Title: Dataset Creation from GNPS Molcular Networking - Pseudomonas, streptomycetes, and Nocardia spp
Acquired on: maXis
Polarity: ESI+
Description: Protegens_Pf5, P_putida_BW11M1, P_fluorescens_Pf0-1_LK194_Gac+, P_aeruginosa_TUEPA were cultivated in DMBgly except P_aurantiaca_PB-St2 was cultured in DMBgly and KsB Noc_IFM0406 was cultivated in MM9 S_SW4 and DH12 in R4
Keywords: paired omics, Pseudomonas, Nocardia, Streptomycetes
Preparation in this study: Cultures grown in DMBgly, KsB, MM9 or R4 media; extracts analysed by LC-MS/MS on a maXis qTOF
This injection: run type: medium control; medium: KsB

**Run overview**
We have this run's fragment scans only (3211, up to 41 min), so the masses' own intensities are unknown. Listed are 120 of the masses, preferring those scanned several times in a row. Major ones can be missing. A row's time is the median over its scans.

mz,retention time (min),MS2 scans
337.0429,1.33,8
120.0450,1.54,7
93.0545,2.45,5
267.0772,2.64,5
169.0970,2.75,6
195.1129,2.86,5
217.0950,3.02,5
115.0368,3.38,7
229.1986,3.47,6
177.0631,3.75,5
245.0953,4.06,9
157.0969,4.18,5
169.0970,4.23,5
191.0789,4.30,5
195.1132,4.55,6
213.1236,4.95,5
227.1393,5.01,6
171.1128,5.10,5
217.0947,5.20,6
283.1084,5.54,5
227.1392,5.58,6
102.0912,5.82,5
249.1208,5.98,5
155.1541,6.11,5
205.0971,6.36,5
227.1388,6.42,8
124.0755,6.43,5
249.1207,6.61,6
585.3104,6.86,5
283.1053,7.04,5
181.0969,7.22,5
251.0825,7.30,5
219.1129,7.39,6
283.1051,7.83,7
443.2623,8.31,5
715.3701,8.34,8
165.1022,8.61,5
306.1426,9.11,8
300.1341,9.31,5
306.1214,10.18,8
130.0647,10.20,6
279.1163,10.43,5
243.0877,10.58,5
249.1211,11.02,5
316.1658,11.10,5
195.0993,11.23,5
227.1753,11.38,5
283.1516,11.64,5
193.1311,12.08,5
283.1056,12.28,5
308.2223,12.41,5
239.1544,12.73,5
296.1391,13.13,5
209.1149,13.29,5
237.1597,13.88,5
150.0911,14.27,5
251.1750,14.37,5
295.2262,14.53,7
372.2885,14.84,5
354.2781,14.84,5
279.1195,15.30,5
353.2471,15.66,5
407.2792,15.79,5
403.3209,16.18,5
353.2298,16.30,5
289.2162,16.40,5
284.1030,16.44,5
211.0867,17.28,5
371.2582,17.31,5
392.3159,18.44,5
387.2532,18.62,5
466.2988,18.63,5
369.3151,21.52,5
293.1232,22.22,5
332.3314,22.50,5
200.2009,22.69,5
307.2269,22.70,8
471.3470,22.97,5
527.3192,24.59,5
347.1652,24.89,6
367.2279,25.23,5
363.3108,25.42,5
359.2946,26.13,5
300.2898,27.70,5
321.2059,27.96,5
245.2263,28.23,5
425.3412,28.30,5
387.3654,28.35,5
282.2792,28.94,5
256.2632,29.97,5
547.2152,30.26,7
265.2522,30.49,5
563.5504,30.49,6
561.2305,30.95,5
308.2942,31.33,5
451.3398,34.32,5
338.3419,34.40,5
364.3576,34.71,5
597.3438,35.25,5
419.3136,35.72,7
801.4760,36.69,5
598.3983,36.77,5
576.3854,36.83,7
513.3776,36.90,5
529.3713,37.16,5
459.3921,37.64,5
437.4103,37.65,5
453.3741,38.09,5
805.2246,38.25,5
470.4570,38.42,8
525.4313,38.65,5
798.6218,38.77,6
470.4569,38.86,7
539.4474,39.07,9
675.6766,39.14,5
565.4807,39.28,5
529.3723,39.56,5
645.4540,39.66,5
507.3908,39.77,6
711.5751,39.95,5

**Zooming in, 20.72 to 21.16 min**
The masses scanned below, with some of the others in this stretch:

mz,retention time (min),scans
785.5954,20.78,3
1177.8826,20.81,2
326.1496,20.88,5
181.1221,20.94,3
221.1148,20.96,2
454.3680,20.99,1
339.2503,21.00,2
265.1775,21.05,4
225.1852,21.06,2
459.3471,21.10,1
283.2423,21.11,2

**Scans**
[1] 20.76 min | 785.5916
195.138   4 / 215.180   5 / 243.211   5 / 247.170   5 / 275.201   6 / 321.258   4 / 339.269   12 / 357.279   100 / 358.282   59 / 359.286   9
The ion is C48H81O8+. (p = 1.00).
Annotated peaks: 357.279: C24H37O2+; 339.269: C24H35O+; 321.258: C24H33+; 275.201: C18H27O2+; 247.170: C16H23O2+; 243.211: C18H27+; 215.180: C16H23+; 195.138: C12H19O2+

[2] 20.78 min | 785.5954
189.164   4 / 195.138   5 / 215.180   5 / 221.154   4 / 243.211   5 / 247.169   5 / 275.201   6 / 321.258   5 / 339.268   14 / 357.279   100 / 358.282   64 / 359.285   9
The ion is C48H81O8+. (p = 1.00).
Annotated peaks: 357.279: C24H37O2+; 339.268: C24H35O+; 321.258: C24H33+; 275.201: C18H27O2+; 247.169: C16H23O2+; 243.211: C18H27+; 221.154: C14H21O2+; 215.180: C16H23+; 195.138: C12H19O2+; 189.164: C14H21+

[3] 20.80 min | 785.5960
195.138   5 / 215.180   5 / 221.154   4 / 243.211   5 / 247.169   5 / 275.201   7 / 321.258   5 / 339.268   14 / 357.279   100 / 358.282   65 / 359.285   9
The ion is C48H81O8+. (p = 1.00).
Annotated peaks: 357.279: C24H37O2+; 339.268: C24H35O+; 321.258: C24H33+; 275.201: C18H27O2+; 247.169: C16H23O2+; 243.211: C18H27+; 221.154: C14H21O2+; 215.180: C16H23+; 195.138: C12H19O2+

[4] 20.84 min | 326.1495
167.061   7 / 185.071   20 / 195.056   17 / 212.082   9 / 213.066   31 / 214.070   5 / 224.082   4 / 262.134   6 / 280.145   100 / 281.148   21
Ion C18H20N3O3+, likely [M+H]+ of C18H19N3O3; structure open. (p = 0.96).
Candidates for C18H19N3O3 [M+H]+, with the chance of each: CC(C)CC(NC(=O)c1cc2c(cn1)[nH]c1ccccc12)C(=O)O, p=0.51; CCC(C)C(NC(=O)c1cc2c(cn1)[nH]c1ccccc12)C(=O)O, p=0.07; none of these, p=0.42
Annotated peaks: 280.145: C17H18N3O+ loss of CH2O2; 262.134: C17H16N3+ loss of CH2O2 + H2O; 224.082: C13H10N3O+ loss of C5H10O2; 213.066: C12H9N2O2+ loss of C6H11NO; 212.082: C12H10N3O+ loss of C6H10O2; 195.056: C12H7N2O+ loss of C6H13NO2; 185.071: C11H9N2O+ loss of C7H11NO2; 167.061: C11H7N2+ loss of C7H13NO3

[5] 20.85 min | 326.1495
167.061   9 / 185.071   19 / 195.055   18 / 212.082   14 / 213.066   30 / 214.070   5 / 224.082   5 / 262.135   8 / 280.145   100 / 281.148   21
Ion C18H20N3O3+, likely [M+H]+ of C18H19N3O3; structure open. (p = 0.96).
Candidates for C18H19N3O3 [M+H]+, with the chance of each: CC(C)CC(NC(=O)c1cc2c(cn1)[nH]c1ccccc12)C(=O)O, p=0.51; CCC(C)C(NC(=O)c1cc2c(cn1)[nH]c1ccccc12)C(=O)O, p=0.07; none of these, p=0.42
Annotated peaks: 280.145: C17H18N3O+ loss of CH2O2; 262.135: C17H16N3+ loss of CH2O2 + H2O; 224.082: C13H10N3O+ loss of C5H10O2; 213.066: C12H9N2O2+ loss of C6H11NO; 212.082: C12H10N3O+ loss of C6H10O2; 195.055: C12H7N2O+ loss of C6H13NO2; 185.071: C11H9N2O+ loss of C7H11NO2; 167.061: C11H7N2+ loss of C7H13NO3

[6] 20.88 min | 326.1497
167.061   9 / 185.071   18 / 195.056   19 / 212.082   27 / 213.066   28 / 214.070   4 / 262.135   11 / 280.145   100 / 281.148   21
Ion C18H20N3O3+, likely [M+H]+ of C18H19N3O3; structure open. (p = 0.95).
Candidates for C18H19N3O3 [M+H]+, with the chance of each: CC(C)CC(NC(=O)c1cc2c(cn1)[nH]c1ccccc12)C(=O)O, p=0.51; CCC(C)C(NC(=O)c1cc2c(cn1)[nH]c1ccccc12)C(=O)O, p=0.07; none of these, p=0.42
Annotated peaks: 280.145: C17H18N3O+ loss of CH2O2; 262.135: C17H16N3+ loss of CH2O2 + H2O; 213.066: C12H9N2O2+ loss of C6H11NO; 212.082: C12H10N3O+ loss of C6H10O2; 195.056: C12H7N2O+ loss of C6H13NO2; 185.071: C11H9N2O+ loss of C7H11NO2; 167.061: C11H7N2+ loss of C7H13NO3

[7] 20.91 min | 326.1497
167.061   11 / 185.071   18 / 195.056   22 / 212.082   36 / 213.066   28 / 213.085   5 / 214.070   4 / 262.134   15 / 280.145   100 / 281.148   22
Ion C18H20N3O3+, likely [M+H]+ of C18H19N3O3; structure open. (p = 0.94).
Candidates for C18H19N3O3 [M+H]+, with the chance of each: CC(C)CC(NC(=O)c1cc2c(cn1)[nH]c1ccccc12)C(=O)O, p=0.51; CCC(C)C(NC(=O)c1cc2c(cn1)[nH]c1ccccc12)C(=O)O, p=0.07; none of these, p=0.42
Annotated peaks: 280.145: C17H18N3O+ loss of CH2O2; 262.134: C17H16N3+ loss of CH2O2 + H2O; 213.066: C12H9N2O2+ loss of C6H11NO; 212.082: C12H10N3O+ loss of C6H10O2; 195.056: C12H7N2O+ loss of C6H13NO2; 185.071: C11H9N2O+ loss of C7H11NO2; 167.061: C11H7N2+ loss of C7H13NO3

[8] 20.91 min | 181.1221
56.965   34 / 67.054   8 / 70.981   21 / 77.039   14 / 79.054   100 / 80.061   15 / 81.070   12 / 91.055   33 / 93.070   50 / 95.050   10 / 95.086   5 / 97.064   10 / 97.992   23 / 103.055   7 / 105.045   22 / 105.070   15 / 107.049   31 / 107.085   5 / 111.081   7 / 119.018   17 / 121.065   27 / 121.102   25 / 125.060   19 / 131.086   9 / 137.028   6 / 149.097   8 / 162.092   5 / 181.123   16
Ion C11H17O2+, likely [M+H]+ of C11H16O2; structure open. (p = 0.82).
Candidates for C11H16O2 [M+H]+, with the chance of each: methyl 4-propan-2-ylcyclohexa-1,5-diene-1-carboxylate, COC(=O)C1=CCC(C(C)C)C=C1, p=0.06; methyl myrtenate, COC(=O)C1=CCC2CC1C2(C)C, p=0.04; none of these, p=0.90
Annotated peaks: 181.123: C11H17O2+ precursor; 149.097: C10H13O+ loss of CH4O; 131.086: C10H11+; 125.060: C7H9O2+ loss of C4H8; 121.102: C9H13+ loss of C2H4O2; 121.065: C8H9O+ loss of C3H8O; 111.081: C7H11O+ loss of C4H6O; 107.085: C8H11+ loss of C3H6O2; 107.049: C7H7O+ loss of C4H10O; 105.070: C8H9+ loss of C3H8O2; 103.055: C8H7+; 97.064: C6H9O+ loss of C5H8O; 95.086: C7H11+ loss of C4H6O2; 95.050: C6H7O+ loss of C5H10O; 93.070: C7H9+ loss of C4H8O2; 91.055: C7H7+ loss of C4H10O2; 81.070: C6H9+ loss of C5H8O2; 79.054: C6H7+ loss of C5H10O2; 77.039: C6H5+ loss of C5H12O2; 67.054: C5H7+ loss of C6H10O2

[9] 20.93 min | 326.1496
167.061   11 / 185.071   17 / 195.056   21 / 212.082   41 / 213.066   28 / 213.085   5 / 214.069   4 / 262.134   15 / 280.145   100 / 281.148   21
Ion C18H20N3O3+, likely [M+H]+ of C18H19N3O3; structure open. (p = 0.94).
Candidates for C18H19N3O3 [M+H]+, with the chance of each: CC(C)CC(NC(=O)c1cc2c(cn1)[nH]c1ccccc12)C(=O)O, p=0.51; CCC(C)C(NC(=O)c1cc2c(cn1)[nH]c1ccccc12)C(=O)O, p=0.07; none of these, p=0.42
Annotated peaks: 280.145: C17H18N3O+ loss of CH2O2; 262.134: C17H16N3+ loss of CH2O2 + H2O; 213.066: C12H9N2O2+ loss of C6H11NO; 212.082: C12H10N3O+ loss of C6H10O2; 195.056: C12H7N2O+ loss of C6H13NO2; 185.071: C11H9N2O+ loss of C7H11NO2; 167.061: C11H7N2+ loss of C7H13NO3

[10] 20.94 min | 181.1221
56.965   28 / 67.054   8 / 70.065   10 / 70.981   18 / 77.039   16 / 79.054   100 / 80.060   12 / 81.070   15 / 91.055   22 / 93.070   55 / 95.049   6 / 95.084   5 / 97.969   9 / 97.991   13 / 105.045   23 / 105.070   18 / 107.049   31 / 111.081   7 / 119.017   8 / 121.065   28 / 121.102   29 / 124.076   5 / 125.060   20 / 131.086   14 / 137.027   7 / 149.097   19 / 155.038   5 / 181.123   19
The ion is C11H17O2+. (p = 1.00).
Annotated peaks: 181.123: C11H17O2+ precursor; 149.097: C10H13O+ loss of CH4O; 131.086: C10H11+; 125.060: C7H9O2+ loss of C4H8; 121.102: C9H13+ loss of C2H4O2; 121.065: C8H9O+ loss of C3H8O; 111.081: C7H11O+ loss of C4H6O; 107.049: C7H7O+ loss of C4H10O; 105.070: C8H9+ loss of C3H8O2; 95.049: C6H7O+ loss of C5H10O; 93.070: C7H9+ loss of C4H8O2; 91.055: C7H7+ loss of C4H10O2; 81.070: C6H9+ loss of C5H8O2; 79.054: C6H7+ loss of C5H10O2; 77.039: C6H5+ loss of C5H12O2; 67.054: C5H7+ loss of C6H10O2

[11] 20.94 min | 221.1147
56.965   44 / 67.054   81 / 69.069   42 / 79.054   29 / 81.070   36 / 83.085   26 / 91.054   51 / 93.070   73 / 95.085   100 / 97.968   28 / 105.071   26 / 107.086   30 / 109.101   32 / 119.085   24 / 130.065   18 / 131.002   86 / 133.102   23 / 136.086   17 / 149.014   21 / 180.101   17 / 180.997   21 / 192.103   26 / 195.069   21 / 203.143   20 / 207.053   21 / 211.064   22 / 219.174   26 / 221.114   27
Small ions: 109.101 C8H13+, 107.086 C8H11+, 95.085 C7H11+, 93.070 C7H9+, 91.054 C7H7+, 83.085 C6H11+, 81.070 C6H9+, 79.054 C6H7+, 67.054 C5H7+. Formula: undetermined. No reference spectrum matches.

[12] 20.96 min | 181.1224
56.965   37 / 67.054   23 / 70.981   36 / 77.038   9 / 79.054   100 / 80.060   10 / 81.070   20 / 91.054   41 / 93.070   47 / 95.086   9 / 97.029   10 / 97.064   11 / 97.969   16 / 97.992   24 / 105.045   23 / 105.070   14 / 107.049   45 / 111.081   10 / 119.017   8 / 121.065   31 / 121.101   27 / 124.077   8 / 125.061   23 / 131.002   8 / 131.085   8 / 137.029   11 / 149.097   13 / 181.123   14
The ion is C11H17O2+. (p = 1.00).
Candidates for C11H16O2 [M+H]+, with the chance of each: Dihydroactinidiolide, CC1(C)CCCC2(C)OC(=O)C=C12, p=0.17; C=CCC1=CC(OC)C(C)(O)C=C1, p=0.10; methyl (2E)-2-(2-prop-1-en-2-ylcyclopentylidene)acetate, C=C(C)C1CCCC1=CC(=O)OC, p=0.03; none of these, p=0.70
Annotated peaks: 181.123: C11H17O2+ precursor; 149.097: C10H13O+ loss of CH4O; 131.085: C10H11+; 125.061: C7H9O2+ loss of C4H8; 121.101: C9H13+ loss of C2H4O2; 121.065: C8H9O+ loss of C3H8O; 111.081: C7H11O+ loss of C4H6O; 107.049: C7H7O+ loss of C4H10O; 105.070: C8H9+ loss of C3H8O2; 97.064: C6H9O+ loss of C5H8O; 97.029: C5H5O2+ loss of C6H12; 95.086: C7H11+ loss of C4H6O2; 93.070: C7H9+ loss of C4H8O2; 91.054: C7H7+ loss of C4H10O2; 81.070: C6H9+ loss of C5H8O2; 79.054: C6H7+ loss of C5H10O2; 77.038: C6H5+ loss of C5H12O2; 67.054: C5H7+ loss of C6H10O2

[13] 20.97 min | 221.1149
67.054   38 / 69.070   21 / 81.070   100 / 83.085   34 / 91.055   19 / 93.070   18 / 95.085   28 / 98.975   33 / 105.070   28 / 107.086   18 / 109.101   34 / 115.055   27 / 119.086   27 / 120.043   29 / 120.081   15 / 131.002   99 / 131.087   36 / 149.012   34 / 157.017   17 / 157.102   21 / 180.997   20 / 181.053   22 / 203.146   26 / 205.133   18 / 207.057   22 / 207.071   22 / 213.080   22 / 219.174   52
Small ions: 109.101 C8H13+, 107.086 C8H11+, 93.070 C7H9+, 81.070 C6H9+, 69.070 C5H9+, 67.054 C5H7+. Formula: undetermined. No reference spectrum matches.

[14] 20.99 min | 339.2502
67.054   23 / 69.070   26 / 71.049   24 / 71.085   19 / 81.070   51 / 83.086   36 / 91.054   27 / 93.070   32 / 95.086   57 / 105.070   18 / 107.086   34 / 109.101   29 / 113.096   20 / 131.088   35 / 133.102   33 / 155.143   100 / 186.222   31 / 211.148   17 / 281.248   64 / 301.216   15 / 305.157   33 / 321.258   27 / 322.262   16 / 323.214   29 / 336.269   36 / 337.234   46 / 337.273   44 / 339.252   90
[M+Na]+ of C18H36O4; probably 9,10-Dihydroxystearic acid, CCCCCCCCC(O)C(O)CCCCCCCC(=O)O or a near isomer. (p = 0.76).
Candidates for C18H36O4 [M+Na]+, with the chance of each: 9,10-Dihydroxystearic acid, CCCCCCCCC(O)C(O)CCCCCCCC(=O)O, p=0.14; none of these, p=0.86
Annotated peaks: 339.252: C18H36NaO4+ precursor; 281.248: C18H33O2+; 155.143: C10H19O+ loss of C8H17NaO3; 133.102: C10H13+; 113.096: C7H13O+; 109.101: C8H13+; 107.086: C8H11+; 105.070: C8H9+; 95.086: C7H11+; 93.070: C7H9+; 91.054: C7H7+; 83.086: C6H11+; 81.070: C6H9+; 71.085: C5H11+; 71.049: C4H7O+; 69.070: C5H9+; 67.054: C5H7+

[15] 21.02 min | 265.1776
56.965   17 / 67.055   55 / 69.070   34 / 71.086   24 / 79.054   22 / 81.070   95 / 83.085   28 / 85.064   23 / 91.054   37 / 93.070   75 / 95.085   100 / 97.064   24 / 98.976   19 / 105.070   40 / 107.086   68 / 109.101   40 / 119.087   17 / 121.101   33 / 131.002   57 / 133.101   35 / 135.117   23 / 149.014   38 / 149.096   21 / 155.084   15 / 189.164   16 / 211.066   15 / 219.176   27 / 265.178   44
Small ions: 109.101 C8H13+, 95.085 C7H11+, 91.054 C7H7+, 83.085 C6H11+, 81.070 C6H9+, 71.086 C5H11+, 69.070 C5H9+, 67.055 C5H7+. Formula: undetermined. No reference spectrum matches.

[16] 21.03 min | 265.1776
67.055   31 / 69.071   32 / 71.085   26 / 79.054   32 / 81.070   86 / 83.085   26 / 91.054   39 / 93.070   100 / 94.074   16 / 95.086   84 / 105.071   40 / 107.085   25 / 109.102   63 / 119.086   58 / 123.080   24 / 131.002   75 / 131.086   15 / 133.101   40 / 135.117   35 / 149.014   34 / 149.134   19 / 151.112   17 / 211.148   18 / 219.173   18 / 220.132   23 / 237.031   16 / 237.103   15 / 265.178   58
Mass differences fit CH2O2 to 219.173, 3 H2O to 211.148. Small ions: 133.101 C10H13+, 109.102 C8H13+, 95.086 C7H11+, 91.054 C7H7+, 83.085 C6H11+, 81.070 C6H9+, 71.085 C5H11+, 69.071 C5H9+, 67.055 C5H7+. Formula: undetermined. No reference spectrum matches.

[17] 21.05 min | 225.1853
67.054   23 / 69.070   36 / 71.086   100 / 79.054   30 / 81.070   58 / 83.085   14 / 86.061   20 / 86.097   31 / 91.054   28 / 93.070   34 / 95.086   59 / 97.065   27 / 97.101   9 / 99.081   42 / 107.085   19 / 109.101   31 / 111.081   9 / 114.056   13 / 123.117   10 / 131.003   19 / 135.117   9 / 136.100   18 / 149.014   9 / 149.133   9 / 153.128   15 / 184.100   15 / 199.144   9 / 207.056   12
Small ions: 153.128 C10H17O+, 149.133 C11H17+, 135.117 C10H15+, 123.117 C9H15+, 111.081 C7H11O+, 109.101 C8H13+, 107.085 C8H11+, 99.081 C6H11O+, 97.101 C7H13+, 97.065 C6H9O+, 95.086 C7H11+, 93.070 C7H9+, 83.085 C6H11+, 81.070 C6H9+, 79.054 C6H7+, 71.086 C5H11+, 69.070 C5H9+, 67.054 C5H7+. Formula: undetermined. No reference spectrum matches.

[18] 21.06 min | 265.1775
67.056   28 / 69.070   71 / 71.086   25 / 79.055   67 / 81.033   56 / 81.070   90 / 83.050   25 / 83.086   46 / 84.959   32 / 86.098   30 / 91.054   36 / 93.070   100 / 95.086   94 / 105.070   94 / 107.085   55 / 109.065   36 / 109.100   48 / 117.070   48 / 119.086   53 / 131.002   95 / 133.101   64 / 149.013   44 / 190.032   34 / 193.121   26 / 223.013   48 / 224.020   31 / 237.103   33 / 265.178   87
Small ions: 133.101 C10H13+, 95.086 C7H11+, 83.086 C6H11+, 83.050 C5H7O+, 81.070 C6H9+, 71.086 C5H11+, 69.070 C5H9+. Formula: undetermined. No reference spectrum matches.

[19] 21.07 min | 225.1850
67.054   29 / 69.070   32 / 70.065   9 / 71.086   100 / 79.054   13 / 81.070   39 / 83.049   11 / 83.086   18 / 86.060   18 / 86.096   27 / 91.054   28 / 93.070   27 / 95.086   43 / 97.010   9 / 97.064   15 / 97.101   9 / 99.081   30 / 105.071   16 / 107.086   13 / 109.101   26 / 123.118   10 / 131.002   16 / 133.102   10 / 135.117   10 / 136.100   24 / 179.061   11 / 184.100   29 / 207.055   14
Small ions: 135.117 C10H15+, 123.118 C9H15+, 109.101 C8H13+, 107.086 C8H11+, 99.081 C6H11O+, 97.101 C7H13+, 95.086 C7H11+, 93.070 C7H9+, 83.086 C6H11+, 83.049 C5H7O+, 81.070 C6H9+, 79.054 C6H7+, 71.086 C5H11+, 69.070 C5H9+, 67.054 C5H7+. Formula: undetermined. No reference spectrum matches.

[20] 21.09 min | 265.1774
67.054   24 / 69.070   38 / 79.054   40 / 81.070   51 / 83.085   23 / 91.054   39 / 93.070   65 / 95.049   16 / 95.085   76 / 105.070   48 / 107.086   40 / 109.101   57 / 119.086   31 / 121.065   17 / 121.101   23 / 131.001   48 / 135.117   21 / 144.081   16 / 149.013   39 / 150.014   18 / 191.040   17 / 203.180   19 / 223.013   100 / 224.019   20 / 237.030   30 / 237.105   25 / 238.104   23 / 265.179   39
Small ions: 109.101 C8H13+, 95.085 C7H11+, 83.085 C6H11+, 81.070 C6H9+, 69.070 C5H9+, 67.054 C5H7+. Formula: undetermined. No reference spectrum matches.

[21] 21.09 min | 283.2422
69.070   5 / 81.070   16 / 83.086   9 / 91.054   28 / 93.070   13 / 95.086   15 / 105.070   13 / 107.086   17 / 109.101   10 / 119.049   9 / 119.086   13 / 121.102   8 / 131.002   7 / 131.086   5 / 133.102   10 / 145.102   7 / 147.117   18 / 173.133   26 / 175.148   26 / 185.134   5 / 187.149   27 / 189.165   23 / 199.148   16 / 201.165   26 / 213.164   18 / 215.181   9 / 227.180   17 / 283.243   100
The ion is C21H31+. (p = 0.95).
Candidates for C21H34O2 [M+H-2H2O]+, with the chance of each: C=CC1CCC2C3C(O)CC4CC(O)CCC4(C)C3CCC12C, p=0.15; C=CC1CCC2C3CCC4CC(O)CCC4(C)C3CC(O)C12C, p=0.09; none of these, p=0.76
Annotated peaks: 283.243: C21H31+ precursor; 227.180: C17H23+ loss of C4H8; 215.181: C16H23+ loss of C5H8; 213.164: C16H21+ loss of C5H10; 201.165: C15H21+ loss of C6H10; 199.148: C15H19+ loss of C6H12; 189.165: C14H21+ loss of C7H10; 187.149: C14H19+ loss of C7H12; 185.134: C14H17+ loss of C7H14; 175.148: C13H19+ loss of C8H12; 173.133: C13H17+ loss of C8H14; 147.117: C11H15+ loss of C10H16; 145.102: C11H13+ loss of C10H18; 133.102: C10H13+ loss of C11H18; 131.086: C10H11+ loss of C11H20; 121.102: C9H13+ loss of C12H18; 119.086: C9H11+ loss of C12H20; 109.101: C8H13+ loss of C13H18; 107.086: C8H11+ loss of C13H20; 105.070: C8H9+ loss of C13H22; 95.086: C7H11+ loss of C14H20; 93.070: C7H9+ loss of C14H22; 91.054: C7H7+ loss of C14H24; 83.086: C6H11+; 81.070: C6H9+; 69.070: C5H9+

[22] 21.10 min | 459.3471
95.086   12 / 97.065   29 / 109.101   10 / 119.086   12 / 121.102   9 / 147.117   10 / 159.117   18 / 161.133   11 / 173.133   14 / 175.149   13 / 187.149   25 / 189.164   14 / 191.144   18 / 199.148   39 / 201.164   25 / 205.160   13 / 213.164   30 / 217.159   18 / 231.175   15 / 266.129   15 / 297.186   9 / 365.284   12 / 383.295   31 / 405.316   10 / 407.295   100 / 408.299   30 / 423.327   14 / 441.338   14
The ion is C29H47O4+. (p = 0.98).
Annotated peaks: 441.338: C29H45O3+ loss of H2O; 423.327: C29H43O2+ loss of 2 H2O; 407.295: C28H39O2+; 405.316: C29H41O+ loss of 3 H2O; 383.295: C26H39O2+ loss of C3H8O2; 365.284: C26H37O+; 231.175: C16H23O+; 217.159: C15H21O+; 213.164: C16H21+; 205.160: C14H21O+; 201.164: C15H21+; 199.148: C15H19+; 191.144: C13H19O+; 189.164: C14H21+; 187.149: C14H19+; 175.149: C13H19+; 173.133: C13H17+; 161.133: C12H17+; 159.117: C12H15+; 147.117: C11H15+; 121.102: C9H13+; 119.086: C9H11+; 109.101: C8H13+; 97.065: C6H9O+; 95.086: C7H11+

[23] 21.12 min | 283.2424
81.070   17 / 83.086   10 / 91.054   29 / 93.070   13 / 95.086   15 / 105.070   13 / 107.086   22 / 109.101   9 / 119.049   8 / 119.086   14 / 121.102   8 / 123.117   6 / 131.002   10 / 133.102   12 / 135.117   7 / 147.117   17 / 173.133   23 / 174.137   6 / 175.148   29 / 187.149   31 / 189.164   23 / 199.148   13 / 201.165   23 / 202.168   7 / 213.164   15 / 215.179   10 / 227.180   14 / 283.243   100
The ion is C21H31+. (p = 0.95).
Candidates for C21H34O2 [M+H-2H2O]+, with the chance of each: C=CC1CCC2C3C(O)CC4CC(O)CCC4(C)C3CCC12C, p=0.15; C=CC1CCC2C3CCC4CC(O)CCC4(C)C3CC(O)C12C, p=0.09; none of these, p=0.76
Annotated peaks: 283.243: C21H31+ precursor; 227.180: C17H23+ loss of C4H8; 215.179: C16H23+ loss of C5H8; 213.164: C16H21+ loss of C5H10; 201.165: C15H21+ loss of C6H10; 199.148: C15H19+ loss of C6H12; 189.164: C14H21+ loss of C7H10; 187.149: C14H19+ loss of C7H12; 175.148: C13H19+ loss of C8H12; 173.133: C13H17+ loss of C8H14; 147.117: C11H15+ loss of C10H16; 135.117: C10H15+ loss of C11H16; 133.102: C10H13+ loss of C11H18; 123.117: C9H15+ loss of C12H16; 121.102: C9H13+ loss of C12H18; 119.086: C9H11+ loss of C12H20; 109.101: C8H13+ loss of C13H18; 107.086: C8H11+ loss of C13H20; 105.070: C8H9+ loss of C13H22; 95.086: C7H11+ loss of C14H20; 93.070: C7H9+ loss of C14H22; 91.054: C7H7+ loss of C14H24; 83.086: C6H11+; 81.070: C6H9+

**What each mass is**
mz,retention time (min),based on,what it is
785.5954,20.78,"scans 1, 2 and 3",C48H81O8+
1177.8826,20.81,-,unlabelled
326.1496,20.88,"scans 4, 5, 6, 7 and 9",probably C18H19N3O3 [M+H]+
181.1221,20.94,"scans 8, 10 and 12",probably C11H16O2 [M+H]+
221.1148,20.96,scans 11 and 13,unlabelled
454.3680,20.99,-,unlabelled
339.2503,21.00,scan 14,"likely 9,10-Dihydroxystearic acid or an isomer, C18H36O4 [M+Na]+"
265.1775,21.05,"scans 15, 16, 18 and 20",unlabelled
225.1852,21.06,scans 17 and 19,unlabelled
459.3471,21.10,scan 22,C29H47O4+
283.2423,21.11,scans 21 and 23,C21H31+